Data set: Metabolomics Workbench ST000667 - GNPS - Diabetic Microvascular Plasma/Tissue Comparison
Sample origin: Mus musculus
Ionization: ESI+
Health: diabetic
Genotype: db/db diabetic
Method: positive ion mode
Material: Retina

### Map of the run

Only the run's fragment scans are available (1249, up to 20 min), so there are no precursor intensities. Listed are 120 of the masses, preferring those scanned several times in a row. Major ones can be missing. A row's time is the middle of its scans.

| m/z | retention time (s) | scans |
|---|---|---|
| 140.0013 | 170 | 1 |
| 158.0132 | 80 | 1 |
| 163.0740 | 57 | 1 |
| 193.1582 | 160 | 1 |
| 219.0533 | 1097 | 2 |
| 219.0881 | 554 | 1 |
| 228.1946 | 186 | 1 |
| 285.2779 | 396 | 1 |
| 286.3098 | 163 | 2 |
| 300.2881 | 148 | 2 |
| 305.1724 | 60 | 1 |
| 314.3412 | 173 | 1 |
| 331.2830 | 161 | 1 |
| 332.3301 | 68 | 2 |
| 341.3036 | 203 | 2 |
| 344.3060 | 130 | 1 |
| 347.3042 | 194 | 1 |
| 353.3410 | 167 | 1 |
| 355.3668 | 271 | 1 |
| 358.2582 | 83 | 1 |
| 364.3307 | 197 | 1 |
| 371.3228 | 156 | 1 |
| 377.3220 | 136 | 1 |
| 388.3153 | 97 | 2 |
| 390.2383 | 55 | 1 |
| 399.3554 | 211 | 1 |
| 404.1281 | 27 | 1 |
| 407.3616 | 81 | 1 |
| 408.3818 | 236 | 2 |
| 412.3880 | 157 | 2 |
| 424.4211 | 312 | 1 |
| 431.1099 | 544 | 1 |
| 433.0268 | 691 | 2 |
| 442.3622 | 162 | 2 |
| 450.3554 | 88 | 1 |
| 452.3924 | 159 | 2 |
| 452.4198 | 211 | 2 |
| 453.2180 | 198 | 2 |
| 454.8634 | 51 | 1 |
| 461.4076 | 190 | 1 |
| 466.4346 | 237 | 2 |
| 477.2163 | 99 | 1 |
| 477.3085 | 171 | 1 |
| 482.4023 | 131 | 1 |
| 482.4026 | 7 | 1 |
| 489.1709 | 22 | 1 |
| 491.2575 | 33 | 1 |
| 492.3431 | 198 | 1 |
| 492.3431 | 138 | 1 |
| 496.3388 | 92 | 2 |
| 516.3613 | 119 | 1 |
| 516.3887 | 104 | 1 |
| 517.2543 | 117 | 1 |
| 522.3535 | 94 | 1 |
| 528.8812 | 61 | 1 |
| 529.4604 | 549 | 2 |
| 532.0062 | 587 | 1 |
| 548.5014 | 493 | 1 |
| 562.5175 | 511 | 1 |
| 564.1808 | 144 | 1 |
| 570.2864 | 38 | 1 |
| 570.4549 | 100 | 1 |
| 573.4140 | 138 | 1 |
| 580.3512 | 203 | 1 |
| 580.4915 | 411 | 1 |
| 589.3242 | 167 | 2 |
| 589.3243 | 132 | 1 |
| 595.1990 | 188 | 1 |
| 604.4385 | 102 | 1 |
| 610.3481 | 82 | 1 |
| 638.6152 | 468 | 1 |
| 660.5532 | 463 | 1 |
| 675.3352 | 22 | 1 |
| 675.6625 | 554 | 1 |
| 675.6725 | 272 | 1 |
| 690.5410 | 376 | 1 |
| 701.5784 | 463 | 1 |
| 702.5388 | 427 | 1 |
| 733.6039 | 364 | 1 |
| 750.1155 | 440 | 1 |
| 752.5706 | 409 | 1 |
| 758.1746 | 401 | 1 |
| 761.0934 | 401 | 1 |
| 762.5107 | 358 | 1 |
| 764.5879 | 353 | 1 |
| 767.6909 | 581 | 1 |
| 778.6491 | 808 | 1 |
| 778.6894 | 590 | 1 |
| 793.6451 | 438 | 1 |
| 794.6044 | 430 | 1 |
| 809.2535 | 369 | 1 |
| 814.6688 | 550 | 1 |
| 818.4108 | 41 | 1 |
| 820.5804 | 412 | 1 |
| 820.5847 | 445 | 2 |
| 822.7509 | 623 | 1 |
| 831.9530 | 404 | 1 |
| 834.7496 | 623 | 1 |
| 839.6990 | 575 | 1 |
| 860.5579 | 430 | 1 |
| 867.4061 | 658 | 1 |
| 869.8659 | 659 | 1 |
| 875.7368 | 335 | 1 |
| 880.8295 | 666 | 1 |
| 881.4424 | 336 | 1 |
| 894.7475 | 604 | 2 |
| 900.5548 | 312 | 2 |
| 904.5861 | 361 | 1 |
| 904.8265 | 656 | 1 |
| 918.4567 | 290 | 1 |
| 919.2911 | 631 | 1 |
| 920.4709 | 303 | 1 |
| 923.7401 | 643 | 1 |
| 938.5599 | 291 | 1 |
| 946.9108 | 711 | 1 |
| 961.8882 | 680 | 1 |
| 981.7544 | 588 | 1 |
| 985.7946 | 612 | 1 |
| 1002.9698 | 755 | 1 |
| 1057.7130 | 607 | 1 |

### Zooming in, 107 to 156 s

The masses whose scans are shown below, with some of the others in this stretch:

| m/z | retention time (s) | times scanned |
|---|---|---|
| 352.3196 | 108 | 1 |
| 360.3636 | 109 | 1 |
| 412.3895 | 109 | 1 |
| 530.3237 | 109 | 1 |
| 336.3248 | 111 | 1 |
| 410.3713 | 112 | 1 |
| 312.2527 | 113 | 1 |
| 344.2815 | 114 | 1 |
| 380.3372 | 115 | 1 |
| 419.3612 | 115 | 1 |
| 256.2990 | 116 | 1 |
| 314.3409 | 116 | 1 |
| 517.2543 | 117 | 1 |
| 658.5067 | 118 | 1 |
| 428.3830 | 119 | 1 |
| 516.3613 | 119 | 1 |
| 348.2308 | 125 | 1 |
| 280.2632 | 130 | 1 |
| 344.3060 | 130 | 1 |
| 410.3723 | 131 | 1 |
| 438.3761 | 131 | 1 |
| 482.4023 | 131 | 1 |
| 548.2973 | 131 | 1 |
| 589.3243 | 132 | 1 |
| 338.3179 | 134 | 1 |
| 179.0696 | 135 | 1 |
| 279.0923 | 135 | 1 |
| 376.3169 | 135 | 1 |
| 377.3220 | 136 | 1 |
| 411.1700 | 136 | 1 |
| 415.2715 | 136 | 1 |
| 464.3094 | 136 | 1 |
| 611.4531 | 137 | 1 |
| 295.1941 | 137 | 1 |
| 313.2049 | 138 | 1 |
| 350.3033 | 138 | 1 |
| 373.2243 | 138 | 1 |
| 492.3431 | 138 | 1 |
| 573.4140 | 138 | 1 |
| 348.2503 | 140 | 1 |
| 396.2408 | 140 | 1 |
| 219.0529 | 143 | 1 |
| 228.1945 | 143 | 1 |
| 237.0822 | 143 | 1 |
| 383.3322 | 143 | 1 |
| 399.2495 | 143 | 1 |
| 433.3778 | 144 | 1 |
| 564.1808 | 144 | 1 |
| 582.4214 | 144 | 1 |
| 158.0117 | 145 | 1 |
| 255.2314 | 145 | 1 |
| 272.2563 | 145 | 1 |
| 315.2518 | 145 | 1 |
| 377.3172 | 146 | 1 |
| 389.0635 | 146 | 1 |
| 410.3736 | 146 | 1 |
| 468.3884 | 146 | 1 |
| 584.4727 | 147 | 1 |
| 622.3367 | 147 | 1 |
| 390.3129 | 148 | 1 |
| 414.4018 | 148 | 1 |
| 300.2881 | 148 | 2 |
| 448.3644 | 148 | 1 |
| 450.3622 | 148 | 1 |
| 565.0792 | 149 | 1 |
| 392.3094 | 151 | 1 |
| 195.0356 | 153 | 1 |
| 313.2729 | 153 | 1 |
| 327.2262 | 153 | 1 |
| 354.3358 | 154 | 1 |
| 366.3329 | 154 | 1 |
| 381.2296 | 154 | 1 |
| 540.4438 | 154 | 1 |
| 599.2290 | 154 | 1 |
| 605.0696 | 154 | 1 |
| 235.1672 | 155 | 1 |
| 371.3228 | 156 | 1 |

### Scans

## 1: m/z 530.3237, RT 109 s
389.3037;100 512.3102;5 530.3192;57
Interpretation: [M+H]+ of LPE 22:4, C27H48NO7P (rule-based lipid annotation). Double-bond position and branching are not determined.
Peak assignments:
530.3192: C27H49NO7P+ (precursor)
389.3037: C25H41O3+

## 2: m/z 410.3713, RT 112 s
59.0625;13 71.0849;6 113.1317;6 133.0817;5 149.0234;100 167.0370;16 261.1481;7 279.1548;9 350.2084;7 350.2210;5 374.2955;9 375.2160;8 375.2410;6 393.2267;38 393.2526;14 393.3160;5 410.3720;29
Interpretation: Small ions: 113.1317 C8H17+, 71.0849 C5H11+.

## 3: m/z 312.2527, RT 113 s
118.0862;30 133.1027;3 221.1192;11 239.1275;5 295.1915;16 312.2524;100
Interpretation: Best ion formula, uncertain: C18H34NO3+. This spectrum alone may not be enough to confirm it.

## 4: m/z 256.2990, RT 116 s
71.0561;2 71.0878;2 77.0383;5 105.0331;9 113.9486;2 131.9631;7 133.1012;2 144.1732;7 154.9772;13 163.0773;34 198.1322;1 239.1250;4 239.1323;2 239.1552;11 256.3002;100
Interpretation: Best ion formula, uncertain: C17H38N+. This spectrum alone may not be enough to confirm it.

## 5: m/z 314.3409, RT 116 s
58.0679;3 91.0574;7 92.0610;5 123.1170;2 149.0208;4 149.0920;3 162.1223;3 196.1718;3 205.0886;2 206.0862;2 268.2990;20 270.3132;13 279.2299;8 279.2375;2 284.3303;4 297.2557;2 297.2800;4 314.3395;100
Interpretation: Unknown.

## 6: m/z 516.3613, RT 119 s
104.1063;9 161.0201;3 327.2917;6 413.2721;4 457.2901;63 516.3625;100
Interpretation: Precursor loses C3H9N to 457.2901. Small ions: 104.1063 C5H14NO+.

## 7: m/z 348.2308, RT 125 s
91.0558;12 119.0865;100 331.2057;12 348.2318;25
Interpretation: C24H30NO+; most likely C24H26O as [M+NH4]+. No structure assigned.
Peak assignments:
348.2318: C24H30NO+ (precursor)
331.2057: C24H27O+
119.0865: C9H11+
Structure candidates for C24H26O [M+NH4]+, most likely first:
2,4-Bis(1-methyl-1-phenylethyl)phenol, CC(C)(c1ccccc1)c1ccc(O)c(C(C)(C)c2ccccc2)c1, p=18%
3,5-bis(2-phenylpropan-2-yl)phenol, CC(C)(c1ccccc1)c1cc(O)cc(C(C)(C)c2ccccc2)c1, p=3%
none of these, p=79%

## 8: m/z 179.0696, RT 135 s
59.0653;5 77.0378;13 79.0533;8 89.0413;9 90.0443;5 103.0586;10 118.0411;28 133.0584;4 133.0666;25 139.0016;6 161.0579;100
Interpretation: Best ion formula, uncertain: C10H11O3+. Possibly formed in the source.

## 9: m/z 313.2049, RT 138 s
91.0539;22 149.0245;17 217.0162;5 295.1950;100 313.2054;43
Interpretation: Precursor loses H2O to 295.1950. Small ions: 91.0539 C7H7+. Possible markers: 91.0539 (benzyl or tropylium).

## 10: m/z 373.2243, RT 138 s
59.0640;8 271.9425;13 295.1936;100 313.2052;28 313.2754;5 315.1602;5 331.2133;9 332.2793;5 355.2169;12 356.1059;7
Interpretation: Precursor loses H2O to 355.2169, C2H4O2 to 313.2052.

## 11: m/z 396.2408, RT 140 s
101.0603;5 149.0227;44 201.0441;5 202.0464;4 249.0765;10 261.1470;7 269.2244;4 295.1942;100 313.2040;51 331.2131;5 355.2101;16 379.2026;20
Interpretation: Not annotated.

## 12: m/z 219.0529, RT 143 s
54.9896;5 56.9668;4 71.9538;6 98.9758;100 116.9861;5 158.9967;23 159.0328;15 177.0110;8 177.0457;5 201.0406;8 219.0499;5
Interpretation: Likely metal adduct ion.

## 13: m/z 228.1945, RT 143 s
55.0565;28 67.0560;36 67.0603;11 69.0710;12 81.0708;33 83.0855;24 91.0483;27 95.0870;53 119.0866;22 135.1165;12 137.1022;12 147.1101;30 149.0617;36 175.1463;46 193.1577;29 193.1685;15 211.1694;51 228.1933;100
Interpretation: Precursor loses NH3 to 211.1694, H2O + NH3 to 193.1577. Small ions: 83.0855 C6H11+.

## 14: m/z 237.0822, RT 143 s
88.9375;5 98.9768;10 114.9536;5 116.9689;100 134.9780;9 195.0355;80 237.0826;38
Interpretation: Likely inorganic or metal-containing ion.

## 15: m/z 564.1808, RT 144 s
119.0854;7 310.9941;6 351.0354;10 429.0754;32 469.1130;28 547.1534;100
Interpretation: Formula candidates: C23H29F3N3O10+ 0.15. Small ions: 119.0854 C9H11+.

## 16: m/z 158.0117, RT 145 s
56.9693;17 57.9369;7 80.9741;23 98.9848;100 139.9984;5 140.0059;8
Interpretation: Likely inorganic or metal-containing ion.

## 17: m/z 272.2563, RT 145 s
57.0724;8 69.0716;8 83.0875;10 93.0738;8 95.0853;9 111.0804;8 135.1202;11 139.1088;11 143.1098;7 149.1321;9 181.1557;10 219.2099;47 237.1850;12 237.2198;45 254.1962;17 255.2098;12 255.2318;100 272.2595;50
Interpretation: Precursor loses NH3 to 255.2318, H2O + NH3 to 237.2198.

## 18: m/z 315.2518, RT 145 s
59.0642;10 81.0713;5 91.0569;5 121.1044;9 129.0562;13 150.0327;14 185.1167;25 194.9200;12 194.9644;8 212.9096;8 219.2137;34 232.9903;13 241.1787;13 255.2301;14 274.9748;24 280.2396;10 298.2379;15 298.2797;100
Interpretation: Best ion formula, uncertain: C18H35O4+. This spectrum alone may not be enough to confirm it.

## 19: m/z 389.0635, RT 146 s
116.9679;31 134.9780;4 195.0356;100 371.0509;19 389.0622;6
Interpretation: Possibly a dimer of the ion at 195.0356.

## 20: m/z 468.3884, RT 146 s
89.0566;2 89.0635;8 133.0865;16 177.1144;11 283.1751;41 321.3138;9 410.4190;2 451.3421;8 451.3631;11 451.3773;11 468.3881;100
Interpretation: The ion is C24H54NO7+. Likely class: Organooxygen compounds.
Peak assignments:
468.3881: C24H54NO7+ (precursor)
451.3631: C24H51O7+
321.3138: C22H41O+
283.1751: C12H27O7+

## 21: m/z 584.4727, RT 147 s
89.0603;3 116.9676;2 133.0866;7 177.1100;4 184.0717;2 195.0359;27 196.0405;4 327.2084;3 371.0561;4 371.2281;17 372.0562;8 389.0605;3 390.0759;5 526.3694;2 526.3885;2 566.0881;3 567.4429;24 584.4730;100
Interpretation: Small ions: 133.0866 C6H13O3+, 89.0603 C4H9O2+. Possible markers: 133.0866 (polyethylene glycol unit).

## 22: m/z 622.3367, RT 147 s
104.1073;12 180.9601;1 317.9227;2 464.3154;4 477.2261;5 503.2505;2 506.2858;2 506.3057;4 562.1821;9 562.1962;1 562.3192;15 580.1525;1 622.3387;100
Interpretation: Precursor loses C2H4O2 to 562.3192. Small ions: 104.1073 C5H14NO+. Possible markers: 104.1073 (choline).

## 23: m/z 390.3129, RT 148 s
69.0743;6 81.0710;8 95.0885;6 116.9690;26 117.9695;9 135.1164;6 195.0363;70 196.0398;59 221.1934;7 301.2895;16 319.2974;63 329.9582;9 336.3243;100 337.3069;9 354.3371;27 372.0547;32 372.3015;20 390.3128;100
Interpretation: Precursor loses HCl to 354.3371. Small ions: 135.1164 C10H15+.

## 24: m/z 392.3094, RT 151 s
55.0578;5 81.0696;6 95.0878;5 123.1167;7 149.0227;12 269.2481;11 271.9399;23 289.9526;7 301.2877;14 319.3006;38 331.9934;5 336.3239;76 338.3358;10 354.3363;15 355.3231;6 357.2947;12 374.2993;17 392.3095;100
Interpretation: Precursor loses H2O to 374.2993. Small ions: 123.1167 C9H15+, 81.0696 C6H9+.

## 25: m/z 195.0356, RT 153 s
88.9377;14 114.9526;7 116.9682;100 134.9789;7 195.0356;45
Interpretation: Likely inorganic or metal-containing ion.

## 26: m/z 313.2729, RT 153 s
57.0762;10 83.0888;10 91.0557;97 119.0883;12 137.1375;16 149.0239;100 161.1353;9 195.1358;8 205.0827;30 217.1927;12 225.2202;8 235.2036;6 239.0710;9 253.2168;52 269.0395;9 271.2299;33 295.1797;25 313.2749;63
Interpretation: Best ion formula, uncertain: C19H37O3+. This ion alone may not settle the call.

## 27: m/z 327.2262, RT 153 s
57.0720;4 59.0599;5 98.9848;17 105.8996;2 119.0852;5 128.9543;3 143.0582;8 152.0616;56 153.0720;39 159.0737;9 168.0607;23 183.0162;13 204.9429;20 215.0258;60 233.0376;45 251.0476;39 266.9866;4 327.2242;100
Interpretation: Small ions: 119.0852 C9H11+, 59.0599 C2H7N2+.

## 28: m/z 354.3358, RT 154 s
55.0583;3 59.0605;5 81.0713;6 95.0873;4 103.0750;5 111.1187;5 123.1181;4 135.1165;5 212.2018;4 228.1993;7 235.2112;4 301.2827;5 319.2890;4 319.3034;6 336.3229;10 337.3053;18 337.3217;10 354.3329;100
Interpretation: Small ions: 135.1165 C10H15+, 59.0605 C2H7N2+.

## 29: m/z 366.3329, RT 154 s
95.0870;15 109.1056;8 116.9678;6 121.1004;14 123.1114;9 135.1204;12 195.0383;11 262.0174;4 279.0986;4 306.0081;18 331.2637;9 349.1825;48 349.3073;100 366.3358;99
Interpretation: Precursor loses NH3 to 349.3073. Small ions: 121.1004 C9H13+.

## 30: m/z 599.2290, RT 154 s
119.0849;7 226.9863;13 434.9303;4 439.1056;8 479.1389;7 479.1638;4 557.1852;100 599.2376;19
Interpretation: Formula candidates: C32H41O7P2+ 0.08. Precursor loses C3H6 to 557.1852. Small ions: 119.0849 C9H11+.

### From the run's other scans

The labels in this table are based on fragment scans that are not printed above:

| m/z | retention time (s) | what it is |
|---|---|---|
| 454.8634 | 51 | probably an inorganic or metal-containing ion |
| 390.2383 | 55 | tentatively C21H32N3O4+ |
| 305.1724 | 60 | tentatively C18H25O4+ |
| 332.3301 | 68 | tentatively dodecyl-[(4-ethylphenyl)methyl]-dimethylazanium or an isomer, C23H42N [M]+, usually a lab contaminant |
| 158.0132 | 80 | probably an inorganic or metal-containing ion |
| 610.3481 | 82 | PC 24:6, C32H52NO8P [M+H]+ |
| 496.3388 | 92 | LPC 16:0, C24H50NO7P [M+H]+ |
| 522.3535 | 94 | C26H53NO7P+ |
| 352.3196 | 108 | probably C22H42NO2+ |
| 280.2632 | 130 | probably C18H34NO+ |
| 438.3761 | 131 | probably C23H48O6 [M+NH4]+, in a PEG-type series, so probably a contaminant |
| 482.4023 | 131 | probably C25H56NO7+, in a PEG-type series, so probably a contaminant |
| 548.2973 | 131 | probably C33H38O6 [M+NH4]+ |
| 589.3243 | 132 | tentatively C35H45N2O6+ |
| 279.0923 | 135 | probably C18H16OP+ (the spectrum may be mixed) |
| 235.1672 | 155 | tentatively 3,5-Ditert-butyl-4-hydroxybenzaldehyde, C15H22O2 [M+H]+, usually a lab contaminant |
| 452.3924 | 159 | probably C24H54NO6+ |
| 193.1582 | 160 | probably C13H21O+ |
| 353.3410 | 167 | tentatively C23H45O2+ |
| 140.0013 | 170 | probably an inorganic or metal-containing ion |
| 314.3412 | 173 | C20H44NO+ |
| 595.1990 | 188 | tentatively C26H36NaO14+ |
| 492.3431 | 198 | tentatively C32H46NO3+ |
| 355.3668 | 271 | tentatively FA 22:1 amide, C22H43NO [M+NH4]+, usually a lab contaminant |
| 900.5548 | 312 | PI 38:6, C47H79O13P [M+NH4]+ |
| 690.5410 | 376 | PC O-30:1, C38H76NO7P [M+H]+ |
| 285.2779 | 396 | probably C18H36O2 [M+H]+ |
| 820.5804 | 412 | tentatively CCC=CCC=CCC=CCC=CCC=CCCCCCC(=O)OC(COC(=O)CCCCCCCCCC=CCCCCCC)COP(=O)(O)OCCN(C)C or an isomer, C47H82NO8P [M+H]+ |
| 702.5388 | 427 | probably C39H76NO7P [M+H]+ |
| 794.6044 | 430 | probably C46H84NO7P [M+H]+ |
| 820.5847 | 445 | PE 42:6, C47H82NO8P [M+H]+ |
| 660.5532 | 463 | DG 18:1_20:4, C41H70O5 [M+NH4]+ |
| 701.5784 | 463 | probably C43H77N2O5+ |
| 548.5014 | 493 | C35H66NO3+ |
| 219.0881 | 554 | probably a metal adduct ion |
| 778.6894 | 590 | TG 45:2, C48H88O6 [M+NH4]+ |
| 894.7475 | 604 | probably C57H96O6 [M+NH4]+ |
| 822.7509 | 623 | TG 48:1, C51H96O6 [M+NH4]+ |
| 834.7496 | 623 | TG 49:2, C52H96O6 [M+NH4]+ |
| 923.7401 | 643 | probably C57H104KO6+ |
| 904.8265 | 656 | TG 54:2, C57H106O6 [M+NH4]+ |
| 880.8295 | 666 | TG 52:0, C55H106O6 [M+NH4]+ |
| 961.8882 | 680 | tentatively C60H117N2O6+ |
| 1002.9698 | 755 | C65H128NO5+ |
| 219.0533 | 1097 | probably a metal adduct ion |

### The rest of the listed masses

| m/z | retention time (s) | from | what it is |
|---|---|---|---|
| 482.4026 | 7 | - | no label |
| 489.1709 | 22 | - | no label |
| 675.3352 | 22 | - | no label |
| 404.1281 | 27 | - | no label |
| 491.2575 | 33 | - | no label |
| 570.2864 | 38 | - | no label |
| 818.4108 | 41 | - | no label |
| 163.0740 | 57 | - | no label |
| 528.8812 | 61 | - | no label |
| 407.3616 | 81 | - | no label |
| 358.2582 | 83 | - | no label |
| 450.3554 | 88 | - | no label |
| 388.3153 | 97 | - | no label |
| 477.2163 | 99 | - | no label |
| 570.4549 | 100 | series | probably a PEG-type polymer or detergent, one of a series 44.026 Da apart in neutral mass |
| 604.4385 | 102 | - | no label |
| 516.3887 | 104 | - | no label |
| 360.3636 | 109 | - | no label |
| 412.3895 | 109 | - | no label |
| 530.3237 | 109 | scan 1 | LPE 22:4, C27H48NO7P [M+H]+ |
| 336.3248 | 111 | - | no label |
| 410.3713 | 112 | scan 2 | no label |
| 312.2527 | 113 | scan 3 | tentatively C18H34NO3+ |
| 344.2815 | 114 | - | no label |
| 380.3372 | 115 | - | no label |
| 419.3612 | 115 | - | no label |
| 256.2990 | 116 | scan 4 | tentatively C17H38N+ |
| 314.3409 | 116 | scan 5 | no label |
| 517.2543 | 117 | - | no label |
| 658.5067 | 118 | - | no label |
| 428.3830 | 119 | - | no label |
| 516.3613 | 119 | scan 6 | no label |
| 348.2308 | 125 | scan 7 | probably C24H26O [M+NH4]+ |
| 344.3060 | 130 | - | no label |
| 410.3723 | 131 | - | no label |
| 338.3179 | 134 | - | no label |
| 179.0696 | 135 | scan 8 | tentatively C10H11O3+ |
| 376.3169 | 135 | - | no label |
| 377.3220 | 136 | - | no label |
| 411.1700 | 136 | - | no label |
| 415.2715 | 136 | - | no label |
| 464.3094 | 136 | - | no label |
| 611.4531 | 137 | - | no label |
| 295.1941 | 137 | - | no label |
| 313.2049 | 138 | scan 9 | no label |
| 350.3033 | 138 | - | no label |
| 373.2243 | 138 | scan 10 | no label |
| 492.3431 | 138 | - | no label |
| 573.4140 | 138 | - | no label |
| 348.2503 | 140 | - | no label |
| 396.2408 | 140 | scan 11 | no label |
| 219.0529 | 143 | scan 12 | probably a metal adduct ion |
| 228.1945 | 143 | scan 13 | no label |
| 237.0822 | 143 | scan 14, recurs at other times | probably an inorganic or metal-containing ion (perhaps background, or a peak's tail) |
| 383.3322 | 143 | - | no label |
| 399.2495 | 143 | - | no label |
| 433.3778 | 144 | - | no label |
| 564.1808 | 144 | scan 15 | no label |
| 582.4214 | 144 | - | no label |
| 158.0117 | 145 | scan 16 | probably an inorganic or metal-containing ion |
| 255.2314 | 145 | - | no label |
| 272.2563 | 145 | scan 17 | no label |
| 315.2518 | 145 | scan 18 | tentatively C18H35O4+ |
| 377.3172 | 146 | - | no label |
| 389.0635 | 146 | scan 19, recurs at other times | no label (perhaps background, or a peak's tail) |
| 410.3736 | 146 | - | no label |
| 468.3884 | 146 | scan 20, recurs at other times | C24H54NO7+ (perhaps background, or a peak's tail) |
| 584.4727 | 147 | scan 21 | no label |
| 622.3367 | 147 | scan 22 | no label |
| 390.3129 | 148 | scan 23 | no label |
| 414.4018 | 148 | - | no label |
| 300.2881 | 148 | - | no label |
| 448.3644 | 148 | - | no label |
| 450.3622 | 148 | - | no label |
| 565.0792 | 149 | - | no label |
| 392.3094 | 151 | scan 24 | no label |
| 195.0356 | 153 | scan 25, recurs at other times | probably an inorganic or metal-containing ion (perhaps background, or a peak's tail) |
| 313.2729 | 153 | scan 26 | tentatively C19H37O3+ |
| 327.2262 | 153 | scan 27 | no label |
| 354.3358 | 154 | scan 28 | no label |
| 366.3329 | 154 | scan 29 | no label |
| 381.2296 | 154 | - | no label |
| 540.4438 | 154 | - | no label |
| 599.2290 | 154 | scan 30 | no label |
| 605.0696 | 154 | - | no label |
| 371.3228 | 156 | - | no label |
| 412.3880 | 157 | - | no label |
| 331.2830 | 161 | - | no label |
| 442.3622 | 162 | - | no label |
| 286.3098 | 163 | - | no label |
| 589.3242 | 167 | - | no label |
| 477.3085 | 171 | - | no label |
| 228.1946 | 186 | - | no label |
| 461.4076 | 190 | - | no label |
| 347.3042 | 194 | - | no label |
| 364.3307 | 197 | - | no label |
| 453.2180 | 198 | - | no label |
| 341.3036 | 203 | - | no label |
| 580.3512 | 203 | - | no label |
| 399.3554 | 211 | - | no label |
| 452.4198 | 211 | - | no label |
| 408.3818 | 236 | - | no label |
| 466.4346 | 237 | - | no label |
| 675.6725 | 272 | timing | probably [2M+H]+ of the molecule that gives 355.3668 (tentatively FA 22:1 amide), usually a lab contaminant |
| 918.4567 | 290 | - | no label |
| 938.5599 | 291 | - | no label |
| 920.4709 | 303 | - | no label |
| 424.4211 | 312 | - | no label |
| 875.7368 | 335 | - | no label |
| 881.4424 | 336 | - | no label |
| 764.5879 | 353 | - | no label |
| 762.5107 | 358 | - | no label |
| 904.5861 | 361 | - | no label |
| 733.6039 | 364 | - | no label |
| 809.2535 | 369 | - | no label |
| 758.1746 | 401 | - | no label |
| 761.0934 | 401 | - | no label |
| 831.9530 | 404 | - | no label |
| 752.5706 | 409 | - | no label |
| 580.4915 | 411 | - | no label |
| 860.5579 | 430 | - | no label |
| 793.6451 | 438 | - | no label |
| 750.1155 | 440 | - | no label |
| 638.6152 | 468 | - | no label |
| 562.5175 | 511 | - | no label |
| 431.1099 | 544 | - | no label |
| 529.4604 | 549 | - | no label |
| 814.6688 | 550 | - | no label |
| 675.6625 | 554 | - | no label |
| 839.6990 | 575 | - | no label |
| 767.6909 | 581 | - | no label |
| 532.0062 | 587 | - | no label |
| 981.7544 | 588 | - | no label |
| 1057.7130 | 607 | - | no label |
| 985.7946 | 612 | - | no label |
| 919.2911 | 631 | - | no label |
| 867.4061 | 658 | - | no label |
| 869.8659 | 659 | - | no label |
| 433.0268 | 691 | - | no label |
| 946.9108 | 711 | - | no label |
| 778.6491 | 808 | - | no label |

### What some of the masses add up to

- At 271 s, 2 masses probably come from one molecule, tentatively FA 22:1 amide (C22H43NO), usually a lab contaminant: 355.3668 [M+NH4]+ and 675.6725 [2M+H]+.